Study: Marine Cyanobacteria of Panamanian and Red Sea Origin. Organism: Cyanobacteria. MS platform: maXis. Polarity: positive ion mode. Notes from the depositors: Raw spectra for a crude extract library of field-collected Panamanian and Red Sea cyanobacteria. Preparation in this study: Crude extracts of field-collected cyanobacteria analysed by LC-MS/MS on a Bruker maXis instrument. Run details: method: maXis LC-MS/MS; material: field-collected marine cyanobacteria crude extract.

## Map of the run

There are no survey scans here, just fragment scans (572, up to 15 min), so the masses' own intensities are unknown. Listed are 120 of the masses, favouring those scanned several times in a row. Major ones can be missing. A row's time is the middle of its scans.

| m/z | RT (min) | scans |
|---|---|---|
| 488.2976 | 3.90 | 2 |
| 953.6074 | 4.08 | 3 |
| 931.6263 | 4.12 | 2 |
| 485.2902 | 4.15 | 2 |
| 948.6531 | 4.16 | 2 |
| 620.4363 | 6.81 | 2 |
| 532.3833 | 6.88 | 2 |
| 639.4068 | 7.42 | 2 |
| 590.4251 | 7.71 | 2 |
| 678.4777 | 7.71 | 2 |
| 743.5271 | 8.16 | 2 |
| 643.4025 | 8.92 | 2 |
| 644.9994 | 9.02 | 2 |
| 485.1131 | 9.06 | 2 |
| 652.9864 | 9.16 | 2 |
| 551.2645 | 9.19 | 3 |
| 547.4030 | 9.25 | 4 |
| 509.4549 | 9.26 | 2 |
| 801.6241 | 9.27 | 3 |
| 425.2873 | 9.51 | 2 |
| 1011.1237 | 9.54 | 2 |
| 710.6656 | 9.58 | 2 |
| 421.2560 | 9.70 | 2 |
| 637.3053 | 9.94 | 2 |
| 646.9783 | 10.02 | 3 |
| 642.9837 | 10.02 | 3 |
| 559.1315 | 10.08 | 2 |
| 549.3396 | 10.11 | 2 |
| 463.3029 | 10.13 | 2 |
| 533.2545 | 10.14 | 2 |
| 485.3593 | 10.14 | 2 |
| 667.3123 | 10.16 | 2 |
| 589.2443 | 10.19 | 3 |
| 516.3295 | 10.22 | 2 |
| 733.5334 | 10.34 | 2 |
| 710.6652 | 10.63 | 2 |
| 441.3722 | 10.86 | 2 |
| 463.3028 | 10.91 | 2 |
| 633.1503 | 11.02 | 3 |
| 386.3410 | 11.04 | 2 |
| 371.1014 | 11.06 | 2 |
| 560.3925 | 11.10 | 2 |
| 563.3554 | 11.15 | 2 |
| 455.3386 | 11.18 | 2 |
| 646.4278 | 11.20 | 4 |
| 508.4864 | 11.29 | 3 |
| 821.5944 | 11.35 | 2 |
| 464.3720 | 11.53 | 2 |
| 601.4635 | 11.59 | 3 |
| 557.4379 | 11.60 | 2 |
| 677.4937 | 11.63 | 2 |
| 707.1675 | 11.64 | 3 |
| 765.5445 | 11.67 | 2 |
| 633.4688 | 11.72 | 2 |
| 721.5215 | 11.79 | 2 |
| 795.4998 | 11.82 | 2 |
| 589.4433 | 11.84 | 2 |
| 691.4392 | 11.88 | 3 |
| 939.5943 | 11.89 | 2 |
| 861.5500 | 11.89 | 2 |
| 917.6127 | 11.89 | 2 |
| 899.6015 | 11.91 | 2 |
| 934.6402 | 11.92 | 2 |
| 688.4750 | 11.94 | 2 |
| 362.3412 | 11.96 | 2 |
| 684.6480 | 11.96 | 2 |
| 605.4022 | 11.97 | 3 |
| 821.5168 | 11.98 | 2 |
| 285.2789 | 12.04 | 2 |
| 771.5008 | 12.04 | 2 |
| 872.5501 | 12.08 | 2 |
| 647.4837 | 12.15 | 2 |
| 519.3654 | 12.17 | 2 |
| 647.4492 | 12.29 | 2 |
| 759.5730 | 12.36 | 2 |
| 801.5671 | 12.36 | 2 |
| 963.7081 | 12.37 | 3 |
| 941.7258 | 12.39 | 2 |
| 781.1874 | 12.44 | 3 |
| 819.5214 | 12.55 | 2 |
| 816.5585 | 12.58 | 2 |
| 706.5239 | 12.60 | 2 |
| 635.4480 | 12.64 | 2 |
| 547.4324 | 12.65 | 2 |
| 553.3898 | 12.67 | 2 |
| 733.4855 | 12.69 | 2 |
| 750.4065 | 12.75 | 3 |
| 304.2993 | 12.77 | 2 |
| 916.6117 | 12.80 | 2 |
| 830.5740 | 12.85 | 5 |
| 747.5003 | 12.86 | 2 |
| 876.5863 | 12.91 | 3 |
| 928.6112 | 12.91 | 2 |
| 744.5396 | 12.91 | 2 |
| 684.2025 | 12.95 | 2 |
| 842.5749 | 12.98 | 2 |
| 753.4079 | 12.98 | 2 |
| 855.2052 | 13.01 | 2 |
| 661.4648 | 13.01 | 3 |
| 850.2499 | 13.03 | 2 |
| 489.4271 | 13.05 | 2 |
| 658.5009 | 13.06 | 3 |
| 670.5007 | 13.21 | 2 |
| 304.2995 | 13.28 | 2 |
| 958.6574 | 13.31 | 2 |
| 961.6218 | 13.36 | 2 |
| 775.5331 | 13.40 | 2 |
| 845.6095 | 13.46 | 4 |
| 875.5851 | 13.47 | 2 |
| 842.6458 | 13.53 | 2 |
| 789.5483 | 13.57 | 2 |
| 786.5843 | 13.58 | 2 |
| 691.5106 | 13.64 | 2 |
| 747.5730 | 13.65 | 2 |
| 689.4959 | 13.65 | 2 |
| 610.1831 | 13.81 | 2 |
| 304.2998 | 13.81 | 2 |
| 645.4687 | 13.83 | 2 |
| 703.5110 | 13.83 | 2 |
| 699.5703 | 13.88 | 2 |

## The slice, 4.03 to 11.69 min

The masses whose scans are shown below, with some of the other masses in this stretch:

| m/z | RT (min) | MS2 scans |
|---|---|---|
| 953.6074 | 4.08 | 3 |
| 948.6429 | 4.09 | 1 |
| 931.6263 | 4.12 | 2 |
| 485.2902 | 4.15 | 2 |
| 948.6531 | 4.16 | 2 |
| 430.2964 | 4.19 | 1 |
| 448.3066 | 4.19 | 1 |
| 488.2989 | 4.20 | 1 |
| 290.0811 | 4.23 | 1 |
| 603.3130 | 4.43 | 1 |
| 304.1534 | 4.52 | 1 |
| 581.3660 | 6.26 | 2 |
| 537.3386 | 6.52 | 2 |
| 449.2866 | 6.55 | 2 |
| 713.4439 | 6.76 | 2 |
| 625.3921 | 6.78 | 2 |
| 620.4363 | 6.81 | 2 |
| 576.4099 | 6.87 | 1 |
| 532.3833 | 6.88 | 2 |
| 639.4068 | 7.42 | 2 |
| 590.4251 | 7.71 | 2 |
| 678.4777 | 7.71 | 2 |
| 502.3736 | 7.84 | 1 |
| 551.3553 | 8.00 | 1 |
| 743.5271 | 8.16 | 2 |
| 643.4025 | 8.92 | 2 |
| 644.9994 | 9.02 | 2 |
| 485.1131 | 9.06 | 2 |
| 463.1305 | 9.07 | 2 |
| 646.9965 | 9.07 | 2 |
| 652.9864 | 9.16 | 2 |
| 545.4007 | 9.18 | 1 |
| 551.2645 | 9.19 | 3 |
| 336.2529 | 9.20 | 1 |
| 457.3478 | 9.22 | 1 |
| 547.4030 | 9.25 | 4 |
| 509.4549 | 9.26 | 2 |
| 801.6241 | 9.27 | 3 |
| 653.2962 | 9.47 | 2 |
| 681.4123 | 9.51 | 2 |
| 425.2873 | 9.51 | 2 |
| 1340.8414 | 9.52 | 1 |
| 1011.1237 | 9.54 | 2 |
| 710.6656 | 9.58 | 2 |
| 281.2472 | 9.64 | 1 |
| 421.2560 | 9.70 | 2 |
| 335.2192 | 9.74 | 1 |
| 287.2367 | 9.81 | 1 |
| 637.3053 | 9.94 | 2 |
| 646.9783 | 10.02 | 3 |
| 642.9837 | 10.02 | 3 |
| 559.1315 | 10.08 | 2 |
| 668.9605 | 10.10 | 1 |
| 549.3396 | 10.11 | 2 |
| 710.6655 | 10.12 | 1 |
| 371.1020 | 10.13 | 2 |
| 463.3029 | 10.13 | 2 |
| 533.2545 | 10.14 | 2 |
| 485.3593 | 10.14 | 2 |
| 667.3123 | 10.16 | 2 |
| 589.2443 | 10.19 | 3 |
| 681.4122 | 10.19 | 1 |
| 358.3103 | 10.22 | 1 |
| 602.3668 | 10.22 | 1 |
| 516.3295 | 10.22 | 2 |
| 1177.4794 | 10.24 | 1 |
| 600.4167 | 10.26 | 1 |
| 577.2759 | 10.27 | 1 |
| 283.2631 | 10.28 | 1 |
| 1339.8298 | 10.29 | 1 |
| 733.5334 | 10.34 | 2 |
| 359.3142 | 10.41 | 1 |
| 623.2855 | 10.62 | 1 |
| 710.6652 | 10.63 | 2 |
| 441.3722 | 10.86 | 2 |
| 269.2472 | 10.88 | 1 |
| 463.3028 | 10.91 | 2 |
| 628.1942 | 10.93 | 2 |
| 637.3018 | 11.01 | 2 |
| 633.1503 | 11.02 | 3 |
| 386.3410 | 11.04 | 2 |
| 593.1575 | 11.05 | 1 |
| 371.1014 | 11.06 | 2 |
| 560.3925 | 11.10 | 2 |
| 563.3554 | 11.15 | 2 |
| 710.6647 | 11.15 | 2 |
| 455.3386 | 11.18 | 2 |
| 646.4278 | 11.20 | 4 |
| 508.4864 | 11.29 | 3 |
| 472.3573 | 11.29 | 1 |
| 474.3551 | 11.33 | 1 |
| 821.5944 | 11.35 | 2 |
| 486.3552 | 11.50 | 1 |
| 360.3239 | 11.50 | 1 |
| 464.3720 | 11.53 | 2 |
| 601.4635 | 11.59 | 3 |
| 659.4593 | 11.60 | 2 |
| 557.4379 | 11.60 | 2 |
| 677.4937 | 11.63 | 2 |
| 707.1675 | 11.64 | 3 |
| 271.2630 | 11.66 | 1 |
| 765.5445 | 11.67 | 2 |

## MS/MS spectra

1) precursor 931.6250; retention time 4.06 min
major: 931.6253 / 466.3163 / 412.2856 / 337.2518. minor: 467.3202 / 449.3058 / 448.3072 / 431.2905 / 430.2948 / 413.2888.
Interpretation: The ion is C52H87N2O12+. Likely class: Steroids and steroid derivatives.
Assigned peaks: 412.2856: C26H38NO3+ | 430.2948: C26H40NO4+ | 448.3072: C26H42NO5+ | 466.3163: C26H44NO6+ | 931.6253: precursor

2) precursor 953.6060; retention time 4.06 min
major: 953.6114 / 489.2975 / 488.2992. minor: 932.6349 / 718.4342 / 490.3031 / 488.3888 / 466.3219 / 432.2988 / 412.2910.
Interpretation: The ion is C52H86N2NaO12+.
Assigned peaks: 412.2910: C19H42NO8+ | 718.4342: C41H61NNaO8+ | 953.6114: precursor

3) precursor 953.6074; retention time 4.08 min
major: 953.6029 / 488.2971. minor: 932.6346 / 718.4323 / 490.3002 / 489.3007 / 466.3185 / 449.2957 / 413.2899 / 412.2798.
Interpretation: The ion is C52H86N2NaO12+. Likely class: Steroids and steroid derivatives.
Assigned peaks: 718.4323: C41H61NNaO8+ | 953.6029: precursor

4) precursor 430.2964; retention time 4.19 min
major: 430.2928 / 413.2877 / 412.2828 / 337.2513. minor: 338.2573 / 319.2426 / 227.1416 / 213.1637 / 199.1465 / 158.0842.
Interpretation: [M+H-2H2O]+ of C26H43NO6: glycocholic acid, CC(CCC(=O)NCC(=O)O)C1CCC2C3C(O)CC4CC(O)CCC4(C)C3CC(O)C12C, or an isomer much like it.
Chance of each structure for C26H43NO6 [M+H-2H2O]+: glycocholic acid, CC(CCC(=O)NCC(=O)O)C1CCC2C3C(O)CC4CC(O)CCC4(C)C3CC(O)C12C, p=48% | CC(CCC(=O)NCC(=O)O)C1CCC2C3(O)CCC4CC(O)CCC4(C)C3CC(O)C12C, p=8% | other, p=44%
Assigned peaks: 199.1465: C15H19+ | 213.1637: C16H21+ | 227.1416: C16H19O+ | 319.2426: C24H31+ | 337.2513: C24H33O+ (loss of C2H7NO3) | 412.2828: C26H38NO3+ (loss of H2O) | 430.2928: precursor

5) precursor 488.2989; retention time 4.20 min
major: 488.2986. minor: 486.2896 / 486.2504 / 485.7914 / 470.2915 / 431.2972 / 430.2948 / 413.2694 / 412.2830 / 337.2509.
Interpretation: Elutes with scan 4, and the two masses fit one molecule, C26H43NO6, as [M+H-2H2O]+ there and [M+Na]+ here. [M+Na]+ of C26H43NO6: glycocholic acid, CC(CCC(=O)NCC(=O)O)C1CCC2C3C(O)CC4CC(O)CCC4(C)C3CC(O)C12C, or an isomer much like it. Likely class: Steroids and steroid derivatives.
Chance of each structure for C26H43NO6 [M+Na]+: glycocholic acid, CC(CCC(=O)NCC(=O)O)C1CCC2C3C(O)CC4CC(O)CCC4(C)C3CC(O)C12C, p=27% | CC(CCC(=O)NCC(=O)O)C1CCC2C3(O)CCC4CC(O)CCC4(C)C3CC(O)C12C, p=7% | other, p=66%
Assigned peaks: 470.2915: C26H41NNaO5+ (loss of H2O) | 488.2986: precursor

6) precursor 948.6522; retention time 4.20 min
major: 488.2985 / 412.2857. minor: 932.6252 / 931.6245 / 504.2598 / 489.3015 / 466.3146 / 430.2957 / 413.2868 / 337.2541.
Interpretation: Elutes with scan 4, and together they fit one molecule, C26H43NO6, as [M+H-2H2O]+ there and [2M+NH4]+ here. Likely glycocholic acid, CC(CCC(=O)NCC(=O)O)C1CCC2C3C(O)CC4CC(O)CCC4(C)C3CC(O)C12C or a close isomer (C26H43NO6, [2M+NH4]+). Another ion of the same compound would help confirm this.
Assigned peaks: 337.2541: C24H33O+ | 931.6245: C52H87N2O12+ (loss of NH3) | 932.6252: C51H86N3O12+ (loss of CH4)

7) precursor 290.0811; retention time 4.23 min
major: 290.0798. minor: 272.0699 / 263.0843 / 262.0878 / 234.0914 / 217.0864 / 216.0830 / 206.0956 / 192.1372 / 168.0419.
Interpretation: C18H12NO3+; most likely C18H11NO3 as [M+H]+. No structure assigned.

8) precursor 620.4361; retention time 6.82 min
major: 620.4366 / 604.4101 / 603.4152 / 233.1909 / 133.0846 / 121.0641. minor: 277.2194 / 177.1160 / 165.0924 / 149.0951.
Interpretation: The ion is C32H62NO10+. Likely class: Benzene and substituted derivatives.
Assigned peaks: 121.0641: C8H9O+ | 133.0846: C6H13O3+ | 149.0951: C10H13O+ | 165.0924: C10H13O2+ | 233.1909: C16H25O+ | 277.2194: C18H29O2+ | 603.4152: C32H59O10+ (loss of NH3) | 604.4101: C31H58NO10+ (loss of CH4) | 620.4366: precursor

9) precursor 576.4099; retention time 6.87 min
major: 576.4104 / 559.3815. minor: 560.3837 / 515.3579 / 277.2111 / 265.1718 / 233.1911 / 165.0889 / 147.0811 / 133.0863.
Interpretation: The ion is C30H58NO9+. Likely class: Benzene and substituted derivatives.
Assigned peaks: 133.0863: C6H13O3+ | 147.0811: C10H11O+ | 233.1911: C16H25O+ | 515.3579: C28H51O8+ (loss of C2H7NO) | 559.3815: C30H55O9+ (loss of NH3) | 576.4104: precursor

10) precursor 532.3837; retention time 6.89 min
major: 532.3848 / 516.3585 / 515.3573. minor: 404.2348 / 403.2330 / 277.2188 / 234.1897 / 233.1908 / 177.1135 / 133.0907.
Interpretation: The ion is C28H54NO8+.
Assigned peaks: 233.1908: C16H25O+ | 277.2188: C18H29O2+ | 403.2330: C20H35O8+ | 515.3573: C28H51O8+ (loss of NH3) | 516.3585: C27H50NO8+ (loss of CH4) | 532.3848: precursor

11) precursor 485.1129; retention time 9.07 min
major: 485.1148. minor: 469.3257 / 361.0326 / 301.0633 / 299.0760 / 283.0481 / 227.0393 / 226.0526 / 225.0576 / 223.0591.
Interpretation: The ion is C23H21F3N2NaO3S+. Another ion of the same compound would help confirm this.

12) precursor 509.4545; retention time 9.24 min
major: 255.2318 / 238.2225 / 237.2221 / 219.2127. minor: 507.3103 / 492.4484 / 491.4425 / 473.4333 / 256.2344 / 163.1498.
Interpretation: The ion is C32H61O4+.
Assigned peaks: 163.1498: C12H19+ | 219.2127: C16H27+ | 237.2221: C16H29O+ | 255.2318: C16H31O2+ | 473.4333: C32H57O2+ (loss of 2 H2O) | 491.4425: C32H59O3+ (loss of H2O)

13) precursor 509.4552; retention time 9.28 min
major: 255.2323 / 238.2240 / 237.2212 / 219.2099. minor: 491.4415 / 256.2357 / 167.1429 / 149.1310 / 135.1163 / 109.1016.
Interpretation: The ion is C32H61O4+.
Assigned peaks: 109.1016: C8H13+ | 135.1163: C10H15+ | 149.1310: C11H17+ | 167.1429: C11H19O+ | 219.2099: C16H27+ | 237.2212: C16H29O+ | 255.2323: C16H31O2+ | 491.4415: C32H59O3+ (loss of H2O)

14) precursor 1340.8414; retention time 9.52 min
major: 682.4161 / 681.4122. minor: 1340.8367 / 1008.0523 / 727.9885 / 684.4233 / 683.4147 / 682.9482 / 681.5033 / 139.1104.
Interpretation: Ion formula probably C84H116NaO12+. The selected precursor is its M+1 isotope peak.

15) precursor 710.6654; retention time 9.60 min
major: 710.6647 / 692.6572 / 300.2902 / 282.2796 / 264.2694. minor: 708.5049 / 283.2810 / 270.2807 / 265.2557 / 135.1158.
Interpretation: Likely the lipid Cer 44:1;O4 (C44H87NO5, [M+H]+).
Assigned peaks: 135.1158: C10H15+ | 264.2694: C18H34N+ | 265.2557: C18H33O+ | 270.2807: C17H36NO+ | 282.2796: C18H36NO+ | 300.2902: C18H38NO2+ | 692.6572: C44H86NO4+ (loss of H2O) | 710.6647: precursor

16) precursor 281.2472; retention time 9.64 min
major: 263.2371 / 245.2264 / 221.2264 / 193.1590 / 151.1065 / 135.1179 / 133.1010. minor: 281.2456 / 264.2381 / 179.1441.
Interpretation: The ion is C18H33O2+.
Assigned peaks: 133.1010: C10H13+ | 135.1179: C10H15+ | 179.1441: C12H19O+ | 193.1590: C13H21O+ (loss of C5H12O) | 221.2264: C16H29+ (loss of C2H4O2) | 245.2264: C18H29+ (loss of 2 H2O) | 263.2371: C18H31O+ (loss of H2O) | 281.2456: precursor

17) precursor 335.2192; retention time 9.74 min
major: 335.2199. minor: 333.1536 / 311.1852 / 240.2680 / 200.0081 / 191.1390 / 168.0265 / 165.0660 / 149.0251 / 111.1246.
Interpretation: Ion formula probably C18H32NaO4+. Another ion of the same compound would help confirm this.

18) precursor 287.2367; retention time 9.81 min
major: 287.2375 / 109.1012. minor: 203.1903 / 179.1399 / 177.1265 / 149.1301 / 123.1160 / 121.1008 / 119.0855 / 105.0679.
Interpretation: Ion formula probably C20H31O+.

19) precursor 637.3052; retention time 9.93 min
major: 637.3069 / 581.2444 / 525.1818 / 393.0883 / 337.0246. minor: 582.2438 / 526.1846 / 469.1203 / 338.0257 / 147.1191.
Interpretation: Ion formula probably C33H51O8P2+.
Chance of each structure for C33H50O8P2 [M+H]+: CC(C)(C)c1ccc(OP2(=O)OCC3(CO2)COP(=O)(Oc2ccc(C(C)(C)C)cc2C(C)(C)C)OC3)c(C(C)(C)C)c1, p=47% | other, p=53%
Assigned peaks: 393.0883: C15H23O8P2+ | 469.1203: C21H27O8P2+ | 525.1818: C25H35O8P2+ | 581.2444: C29H43O8P2+ (loss of C4H8) | 637.3069: precursor

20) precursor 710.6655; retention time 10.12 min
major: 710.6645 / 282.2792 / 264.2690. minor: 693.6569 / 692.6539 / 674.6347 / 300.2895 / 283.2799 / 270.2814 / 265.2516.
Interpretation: C44H88NO5+; most likely C44H87NO5 as [M+H]+. No structure assigned.
Assigned peaks: 264.2690: C18H34N+ | 265.2516: C18H33O+ | 270.2814: C17H36NO+ | 282.2792: C18H36NO+ | 300.2895: C18H38NO2+ | 692.6539: C44H86NO4+ (loss of H2O) | 710.6645: precursor

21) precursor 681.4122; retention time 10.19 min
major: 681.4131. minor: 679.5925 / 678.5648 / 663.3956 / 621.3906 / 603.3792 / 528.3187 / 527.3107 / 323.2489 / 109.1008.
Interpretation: Ion formula probably C42H58NaO6+. This spectrum alone may not be enough to confirm it.
Chance of each structure for C42H58O6 [M+Na]+: Fucoxanthin, CC(=O)OC1CC(C)(C)C(=C=CC(C)=CC=CC(C)=CC=CC=C(C)C=CC=C(C)C(=O)CC23OC2(C)CC(O)CC3(C)C)C(C)(O)C1, p=44% | CC(=O)OC1CC(C)(C)C(=CCC(C)=CC=CC(C)=CC=CC=C(C)C=CC=C(C)C(=O)CC23OC2(C)CC(O)C2CC23C)C(C)(O)C1, p=4% | CC(=O)OC1CC(C)(C)C(=CCC(C)=CC=CC(C)=CC=CC=C(C)C=CC=C(C)C(=O)CC23OC2(C)CC(O)CC32CC2)C(C)(O)C1, p=3% | other, p=49%
Assigned peaks: 109.1008: C8H13+ | 621.3906: C40H54NaO4+ (loss of C2H4O2) | 663.3956: C42H56NaO5+ (loss of H2O) | 681.4131: precursor

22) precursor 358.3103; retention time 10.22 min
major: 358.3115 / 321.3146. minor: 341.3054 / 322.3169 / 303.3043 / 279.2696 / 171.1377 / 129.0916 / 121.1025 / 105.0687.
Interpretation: Ion formula probably C24H40NO+. This scan alone may not settle the call.

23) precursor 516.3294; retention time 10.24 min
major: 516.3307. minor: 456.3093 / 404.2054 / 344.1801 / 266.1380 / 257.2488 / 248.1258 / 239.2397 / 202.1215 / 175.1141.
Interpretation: C28H47NNaO6+; most likely C28H47NO6 as [M+Na]+. No structure assigned. This scan alone may not settle the call.
Assigned peaks: 239.2397: C16H31O+ | 257.2488: C16H33O2+ | 344.1801: C18H27NNaO4+ | 404.2054: C20H31NNaO6+ | 456.3093: C26H43NNaO4+ (loss of C2H4O2) | 516.3307: precursor

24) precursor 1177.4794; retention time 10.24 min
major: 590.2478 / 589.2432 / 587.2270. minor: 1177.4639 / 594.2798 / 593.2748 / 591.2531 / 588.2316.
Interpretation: Ion formula probably C70H65N8O10+. Another ion of the same compound would help confirm this. Much of the strong signal is not assigned to this ion.

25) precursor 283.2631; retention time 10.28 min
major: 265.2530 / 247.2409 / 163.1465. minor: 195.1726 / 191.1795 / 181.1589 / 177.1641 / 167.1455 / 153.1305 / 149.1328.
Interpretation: The ion is C18H35O2+.
Assigned peaks: 149.1328: C11H17+ | 181.1589: C12H21O+ | 195.1726: C13H23O+ (loss of C5H12O) | 247.2409: C18H31+ (loss of 2 H2O) | 265.2530: C18H33O+ (loss of H2O)

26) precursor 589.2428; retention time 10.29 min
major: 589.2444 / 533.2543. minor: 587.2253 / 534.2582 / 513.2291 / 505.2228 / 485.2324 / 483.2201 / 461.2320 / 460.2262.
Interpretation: C35H33N4O5+; most likely C35H32N4O5 as [M+H]+. No structure assigned. This scan alone may not settle the call.
Chance of each structure for C35H32N4O5 [M+H]+: C=Cc1c(C)c2cc3nc(c4c5[nH]c(cc6nc(cc1[nH]2)C(C)=C6CC)c(C)c5C(=O)C4C(=O)OC)C(C=CC(=O)O)=C3C, p=28% | other, p=72%
Assigned peaks: 505.2228: C31H29N4O3+ (loss of C4H4O2) | 513.2291: C33H29N4O2+ (loss of C2H4O3) | 533.2543: C33H33N4O3+ (loss of C2O2) | 589.2444: precursor

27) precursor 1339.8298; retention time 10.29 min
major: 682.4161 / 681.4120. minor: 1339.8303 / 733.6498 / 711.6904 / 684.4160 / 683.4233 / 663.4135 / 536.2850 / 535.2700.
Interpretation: The ion is C84H116NaO12+. Much of the strong signal is not assigned to this ion.

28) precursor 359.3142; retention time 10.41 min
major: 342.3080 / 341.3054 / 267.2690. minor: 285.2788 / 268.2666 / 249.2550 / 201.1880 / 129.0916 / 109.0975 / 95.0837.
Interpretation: Likely the lipid MG 18:0 (C21H42O4, [M+H]+).
Assigned peaks: 95.0837: C7H11+ | 129.0916: C7H13O2+ | 249.2550: C18H33+ | 267.2690: C18H35O+ (loss of C3H8O3) | 285.2788: C18H37O2+ (loss of C3H6O2) | 341.3054: C21H41O3+ (loss of H2O)

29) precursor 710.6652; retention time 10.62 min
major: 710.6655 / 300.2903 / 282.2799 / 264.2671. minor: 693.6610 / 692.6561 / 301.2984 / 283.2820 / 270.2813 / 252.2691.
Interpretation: C44H88NO5+; most likely C44H87NO5 as [M+H]+. No structure assigned.
Assigned peaks: 252.2691: C17H34N+ | 264.2671: C18H34N+ | 270.2813: C17H36NO+ | 282.2799: C18H36NO+ | 300.2903: C18H38NO2+ | 692.6561: C44H86NO4+ (loss of H2O) | 710.6655: precursor

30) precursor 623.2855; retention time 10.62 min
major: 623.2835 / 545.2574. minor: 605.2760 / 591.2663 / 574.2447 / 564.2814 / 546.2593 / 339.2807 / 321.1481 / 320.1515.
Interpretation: C36H39N4O6+; most likely C36H38N4O6 as [M+H]+. No structure assigned. This scan alone may not settle the call.
Assigned peaks: 320.1515: C17H22NO5+ | 545.2574: C34H33N4O3+ (loss of C2H6O3) | 591.2663: C35H35N4O5+ (loss of CH4O) | 605.2760: C36H37N4O5+ (loss of H2O) | 623.2835: precursor

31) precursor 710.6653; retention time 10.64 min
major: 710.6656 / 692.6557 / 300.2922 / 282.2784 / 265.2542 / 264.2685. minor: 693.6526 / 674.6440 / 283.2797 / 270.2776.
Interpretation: C44H88NO5+; most likely C44H87NO5 as [M+H]+. No structure assigned. Likely class: Sphingolipids.
Assigned peaks: 264.2685: C18H34N+ | 265.2542: C18H33O+ | 270.2776: C17H36NO+ | 282.2784: C18H36NO+ | 300.2922: C18H38NO2+ | 674.6440: C44H84NO3+ (loss of 2 H2O) | 692.6557: C44H86NO4+ (loss of H2O) | 710.6656: precursor

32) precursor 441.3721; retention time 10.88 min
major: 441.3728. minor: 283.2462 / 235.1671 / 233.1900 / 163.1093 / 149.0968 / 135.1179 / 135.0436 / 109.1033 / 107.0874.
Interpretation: The ion is C30H49O2+.
Chance of each structure for C30H48O2 [M+H]+: 11-oxo-alpha-amyrin, CC1CCC2(C)CCC3(C)C(=CC(=O)C4C5(C)CCC(O)C(C)(C)C5CCC43C)C2C1C, p=14% | other, p=86%
Assigned peaks: 107.0874: C8H11+ | 135.0436: C8H7O2+ | 135.1179: C10H15+ | 149.0968: C10H13O+ | 233.1900: C16H25O+ | 235.1671: C15H23O2+ | 441.3728: precursor

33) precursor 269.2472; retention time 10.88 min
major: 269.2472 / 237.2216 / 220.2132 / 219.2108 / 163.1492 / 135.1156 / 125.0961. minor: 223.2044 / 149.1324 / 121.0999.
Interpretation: The ion is C17H33O2+. Likely class: Fatty Acyls.
Assigned peaks: 121.0999: C9H13+ | 125.0961: C8H13O+ | 135.1156: C10H15+ | 219.2108: C16H27+ | 223.2044: C15H27O+ (loss of C2H6O) | 237.2216: C16H29O+ (loss of CH4O) | 269.2472: precursor

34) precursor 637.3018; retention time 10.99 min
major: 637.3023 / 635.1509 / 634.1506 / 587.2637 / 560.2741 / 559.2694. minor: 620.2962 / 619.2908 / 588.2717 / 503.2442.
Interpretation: Ion formula probably C37H41N4O6+.
Assigned peaks: 559.2694: C35H35N4O3+ (loss of C2H6O3) | 587.2637: C36H35N4O4+ | 619.2908: C37H39N4O5+ (loss of H2O) | 637.3023: precursor

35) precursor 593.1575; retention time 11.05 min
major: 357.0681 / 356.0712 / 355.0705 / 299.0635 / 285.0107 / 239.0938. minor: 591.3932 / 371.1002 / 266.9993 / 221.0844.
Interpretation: Likely siloxane background ion.

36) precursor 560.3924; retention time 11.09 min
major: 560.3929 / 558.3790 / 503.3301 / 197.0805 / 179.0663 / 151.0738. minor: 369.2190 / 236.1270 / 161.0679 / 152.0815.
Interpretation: Ion formula probably C31H55NNaO6+. This scan alone may not settle the call.
Assigned peaks: 179.0663: C8H12NaO3+ | 503.3301: C28H48NaO6+ (loss of C3H7N) | 560.3929: precursor

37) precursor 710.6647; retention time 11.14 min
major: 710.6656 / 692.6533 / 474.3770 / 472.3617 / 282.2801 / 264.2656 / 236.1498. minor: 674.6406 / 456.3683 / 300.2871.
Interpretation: C44H88NO5+; most likely C44H87NO5 as [M+H]+. No structure assigned.
Assigned peaks: 236.1498: C10H22NO5+ | 264.2656: C18H34N+ | 282.2801: C18H36NO+ | 300.2871: C18H38NO2+ | 456.3683: C26H50NO5+ | 674.6406: C44H84NO3+ (loss of 2 H2O) | 692.6533: C44H86NO4+ (loss of H2O) | 710.6656: precursor

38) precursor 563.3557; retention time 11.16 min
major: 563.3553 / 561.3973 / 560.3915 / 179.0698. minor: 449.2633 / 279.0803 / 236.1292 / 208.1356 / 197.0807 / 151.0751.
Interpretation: Ion formula probably C30H52NaO8+.

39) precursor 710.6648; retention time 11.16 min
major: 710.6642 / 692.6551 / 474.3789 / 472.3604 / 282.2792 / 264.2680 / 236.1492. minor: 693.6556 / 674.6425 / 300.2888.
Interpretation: C44H88NO5+; most likely C44H87NO5 as [M+H]+. No structure assigned.
Assigned peaks: 236.1492: C10H22NO5+ | 264.2680: C18H34N+ | 282.2792: C18H36NO+ | 300.2888: C18H38NO2+ | 674.6425: C44H84NO3+ (loss of 2 H2O) | 692.6551: C44H86NO4+ (loss of H2O) | 710.6642: precursor

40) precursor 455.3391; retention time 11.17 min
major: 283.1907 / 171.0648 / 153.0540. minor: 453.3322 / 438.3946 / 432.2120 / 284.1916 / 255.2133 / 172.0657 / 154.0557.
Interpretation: Ion formula probably C26H47O6+. Another ion of the same compound would help confirm this.
Assigned peaks: 153.0540: C8H9O3+ | 171.0648: C8H11O4+ | 283.1907: C16H27O4+

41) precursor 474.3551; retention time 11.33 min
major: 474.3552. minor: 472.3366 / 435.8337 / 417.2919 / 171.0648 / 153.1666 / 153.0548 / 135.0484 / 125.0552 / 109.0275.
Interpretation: Ion formula probably C29H48NO4+. This scan alone may not settle the call.

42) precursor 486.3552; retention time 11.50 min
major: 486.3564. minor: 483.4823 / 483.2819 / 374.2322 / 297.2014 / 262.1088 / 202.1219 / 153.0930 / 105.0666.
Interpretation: C28H49NNaO4+; most likely C28H49NO4 as [M+Na]+. No structure assigned. Another ion of the same compound would help confirm this.
Assigned peaks: 297.2014: C15H30NaO4+ | 374.2322: C20H33NNaO4+ | 486.3564: precursor

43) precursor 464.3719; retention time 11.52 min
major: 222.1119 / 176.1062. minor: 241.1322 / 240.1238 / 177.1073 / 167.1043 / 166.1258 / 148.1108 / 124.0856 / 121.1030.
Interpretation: Appears at about the same time as scan 42, and together they fit one molecule, C28H49NO4, as [M+Na]+ there and [M+H]+ here. That would make the ion C28H50NO4+.
Assigned peaks: 121.1030: C9H13+ | 148.1108: C10H14N+ | 176.1062: C11H14NO+ | 222.1119: C12H16NO3+ | 240.1238: C12H18NO4+

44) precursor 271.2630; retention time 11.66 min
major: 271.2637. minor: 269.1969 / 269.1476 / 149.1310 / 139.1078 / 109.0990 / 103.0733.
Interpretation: Ion formula probably C17H35O2+.

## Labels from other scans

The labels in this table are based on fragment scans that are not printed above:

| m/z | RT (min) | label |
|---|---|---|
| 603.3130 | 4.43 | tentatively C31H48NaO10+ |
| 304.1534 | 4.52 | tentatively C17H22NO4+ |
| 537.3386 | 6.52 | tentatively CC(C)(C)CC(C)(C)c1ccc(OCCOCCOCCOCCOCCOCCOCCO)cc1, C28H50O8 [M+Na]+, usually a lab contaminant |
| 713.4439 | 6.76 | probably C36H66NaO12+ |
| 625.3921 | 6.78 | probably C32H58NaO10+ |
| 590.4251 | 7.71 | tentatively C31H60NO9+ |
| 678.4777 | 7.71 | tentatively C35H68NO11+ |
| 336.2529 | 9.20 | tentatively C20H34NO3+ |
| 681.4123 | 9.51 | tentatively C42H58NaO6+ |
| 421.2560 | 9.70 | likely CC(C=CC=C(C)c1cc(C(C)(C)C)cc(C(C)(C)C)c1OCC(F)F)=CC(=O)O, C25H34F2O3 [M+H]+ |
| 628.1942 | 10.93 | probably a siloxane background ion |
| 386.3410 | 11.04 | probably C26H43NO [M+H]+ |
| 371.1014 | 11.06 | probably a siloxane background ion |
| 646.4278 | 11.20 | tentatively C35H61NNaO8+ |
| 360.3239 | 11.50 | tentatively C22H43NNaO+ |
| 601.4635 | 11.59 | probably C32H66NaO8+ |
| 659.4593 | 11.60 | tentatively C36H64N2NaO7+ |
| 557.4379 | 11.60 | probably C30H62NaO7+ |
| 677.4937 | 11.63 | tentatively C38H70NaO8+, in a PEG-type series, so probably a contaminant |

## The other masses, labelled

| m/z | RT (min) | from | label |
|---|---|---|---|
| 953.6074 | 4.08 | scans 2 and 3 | C52H86N2NaO12+ |
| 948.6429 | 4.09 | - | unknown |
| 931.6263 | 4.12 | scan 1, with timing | probably [2M+H]+ of the molecule that gives 488.2989 (glycocholic acid or an isomer) |
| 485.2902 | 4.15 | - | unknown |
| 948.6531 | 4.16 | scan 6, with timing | probably [2M+NH4]+ of the molecule that gives 488.2989 (glycocholic acid or an isomer) |
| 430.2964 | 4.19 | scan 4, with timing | probably [M+H-2H2O]+ of the molecule that gives 488.2989 (glycocholic acid or an isomer) |
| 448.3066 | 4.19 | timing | probably [M+H-H2O]+ of the molecule that gives 488.2989 (glycocholic acid or an isomer) |
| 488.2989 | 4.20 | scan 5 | glycocholic acid or an isomer, C26H43NO6 [M+Na]+ |
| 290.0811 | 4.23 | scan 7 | probably C18H11NO3 [M+H]+ |
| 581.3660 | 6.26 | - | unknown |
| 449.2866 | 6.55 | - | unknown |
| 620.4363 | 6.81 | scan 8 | C32H62NO10+ |
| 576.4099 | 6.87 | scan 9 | C30H58NO9+ |
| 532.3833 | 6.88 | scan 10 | C28H54NO8+ |
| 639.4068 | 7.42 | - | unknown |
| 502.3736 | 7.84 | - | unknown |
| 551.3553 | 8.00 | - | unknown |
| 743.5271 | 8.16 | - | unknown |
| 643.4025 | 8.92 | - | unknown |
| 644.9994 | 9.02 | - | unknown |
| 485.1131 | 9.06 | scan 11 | probably C23H21F3N2NaO3S+ |
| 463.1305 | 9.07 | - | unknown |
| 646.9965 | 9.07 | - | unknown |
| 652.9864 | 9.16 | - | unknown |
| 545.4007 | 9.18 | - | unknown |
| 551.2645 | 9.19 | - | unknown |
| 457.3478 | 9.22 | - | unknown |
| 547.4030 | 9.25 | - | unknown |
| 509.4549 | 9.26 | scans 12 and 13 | C32H61O4+ |
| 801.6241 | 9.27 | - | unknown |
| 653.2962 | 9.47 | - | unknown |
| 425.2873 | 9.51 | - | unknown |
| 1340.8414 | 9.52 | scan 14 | perhaps an isotope peak of C84H116NaO12+ |
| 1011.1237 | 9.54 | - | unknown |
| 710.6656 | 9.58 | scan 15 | likely Cer 44:1;O4, C44H87NO5 [M+H]+ |
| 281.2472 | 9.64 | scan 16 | C18H33O2+ |
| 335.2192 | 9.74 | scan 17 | tentatively C18H32NaO4+ |
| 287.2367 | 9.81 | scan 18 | tentatively C20H31O+ |
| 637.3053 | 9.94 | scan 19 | tentatively C33H51O8P2+ |
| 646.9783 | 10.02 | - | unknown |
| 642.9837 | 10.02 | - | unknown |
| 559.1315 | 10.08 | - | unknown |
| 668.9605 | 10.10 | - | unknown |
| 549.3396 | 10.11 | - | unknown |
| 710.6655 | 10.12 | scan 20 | probably C44H87NO5 [M+H]+ |
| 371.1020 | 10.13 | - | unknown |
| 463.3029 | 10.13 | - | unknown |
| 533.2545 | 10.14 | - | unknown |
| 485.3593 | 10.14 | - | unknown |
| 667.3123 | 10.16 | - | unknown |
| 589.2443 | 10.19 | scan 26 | probably C35H32N4O5 [M+H]+ |
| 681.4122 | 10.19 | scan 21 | tentatively C42H58NaO6+ |
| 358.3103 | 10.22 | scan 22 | tentatively C24H40NO+ |
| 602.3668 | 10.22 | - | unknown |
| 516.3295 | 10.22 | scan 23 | probably C28H47NO6 [M+Na]+ |
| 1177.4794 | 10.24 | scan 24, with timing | probably [2M+H]+ of the molecule that gives 589.2443 (C35H32N4O5) |
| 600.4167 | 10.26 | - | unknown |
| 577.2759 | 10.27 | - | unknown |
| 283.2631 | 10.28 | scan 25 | C18H35O2+ |
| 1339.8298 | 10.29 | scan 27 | probably C84H116NaO12+ (the spectrum may be mixed) |
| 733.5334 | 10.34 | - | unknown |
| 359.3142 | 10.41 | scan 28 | likely MG 18:0, C21H42O4 [M+H]+ |
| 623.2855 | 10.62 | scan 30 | probably C36H38N4O6 [M+H]+ |
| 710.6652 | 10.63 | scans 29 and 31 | probably C44H87NO5 [M+H]+ |
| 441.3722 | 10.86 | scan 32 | C30H49O2+ |
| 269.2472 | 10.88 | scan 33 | C17H33O2+ |
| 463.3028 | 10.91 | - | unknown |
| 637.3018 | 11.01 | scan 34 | tentatively C37H41N4O6+ |
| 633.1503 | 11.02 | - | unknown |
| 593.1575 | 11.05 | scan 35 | probably a siloxane background ion |
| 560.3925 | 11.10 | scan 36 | tentatively C31H55NNaO6+ |
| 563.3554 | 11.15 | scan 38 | tentatively C30H52NaO8+ |
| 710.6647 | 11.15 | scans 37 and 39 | probably C44H87NO5 [M+H]+ |
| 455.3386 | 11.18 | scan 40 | tentatively C26H47O6+ |
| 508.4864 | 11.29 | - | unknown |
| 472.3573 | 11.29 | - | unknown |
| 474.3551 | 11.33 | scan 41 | tentatively C29H48NO4+ |
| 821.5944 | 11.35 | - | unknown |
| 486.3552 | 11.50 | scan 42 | probably C28H49NO4 [M+Na]+ |
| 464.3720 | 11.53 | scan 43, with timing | probably [M+H]+ of the molecule that gives 486.3552 (C28H49NO4) |
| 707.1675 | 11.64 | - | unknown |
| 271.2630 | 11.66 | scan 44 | tentatively C17H35O2+ |
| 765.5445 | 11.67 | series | likely a PEG-type polymer or detergent, in a series 44.026 Da apart in neutral mass |

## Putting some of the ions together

- At 4.20 min, 5 masses probably come from one molecule, glycocholic acid or an isomer (C26H43NO6): 488.2989 [M+Na]+, 448.3066 [M+H-H2O]+, 430.2964 [M+H-2H2O]+, 931.6263 [2M+H]+ and 948.6531 [2M+NH4]+.
- At 10.19 min, 2 masses probably come from one molecule, C35H32N4O5: 589.2443 [M+H]+ and 1177.4794 [2M+H]+.
- At 11.50 min, 2 masses probably come from one molecule, C28H49NO4: 486.3552 [M+Na]+ and 464.3720 [M+H]+.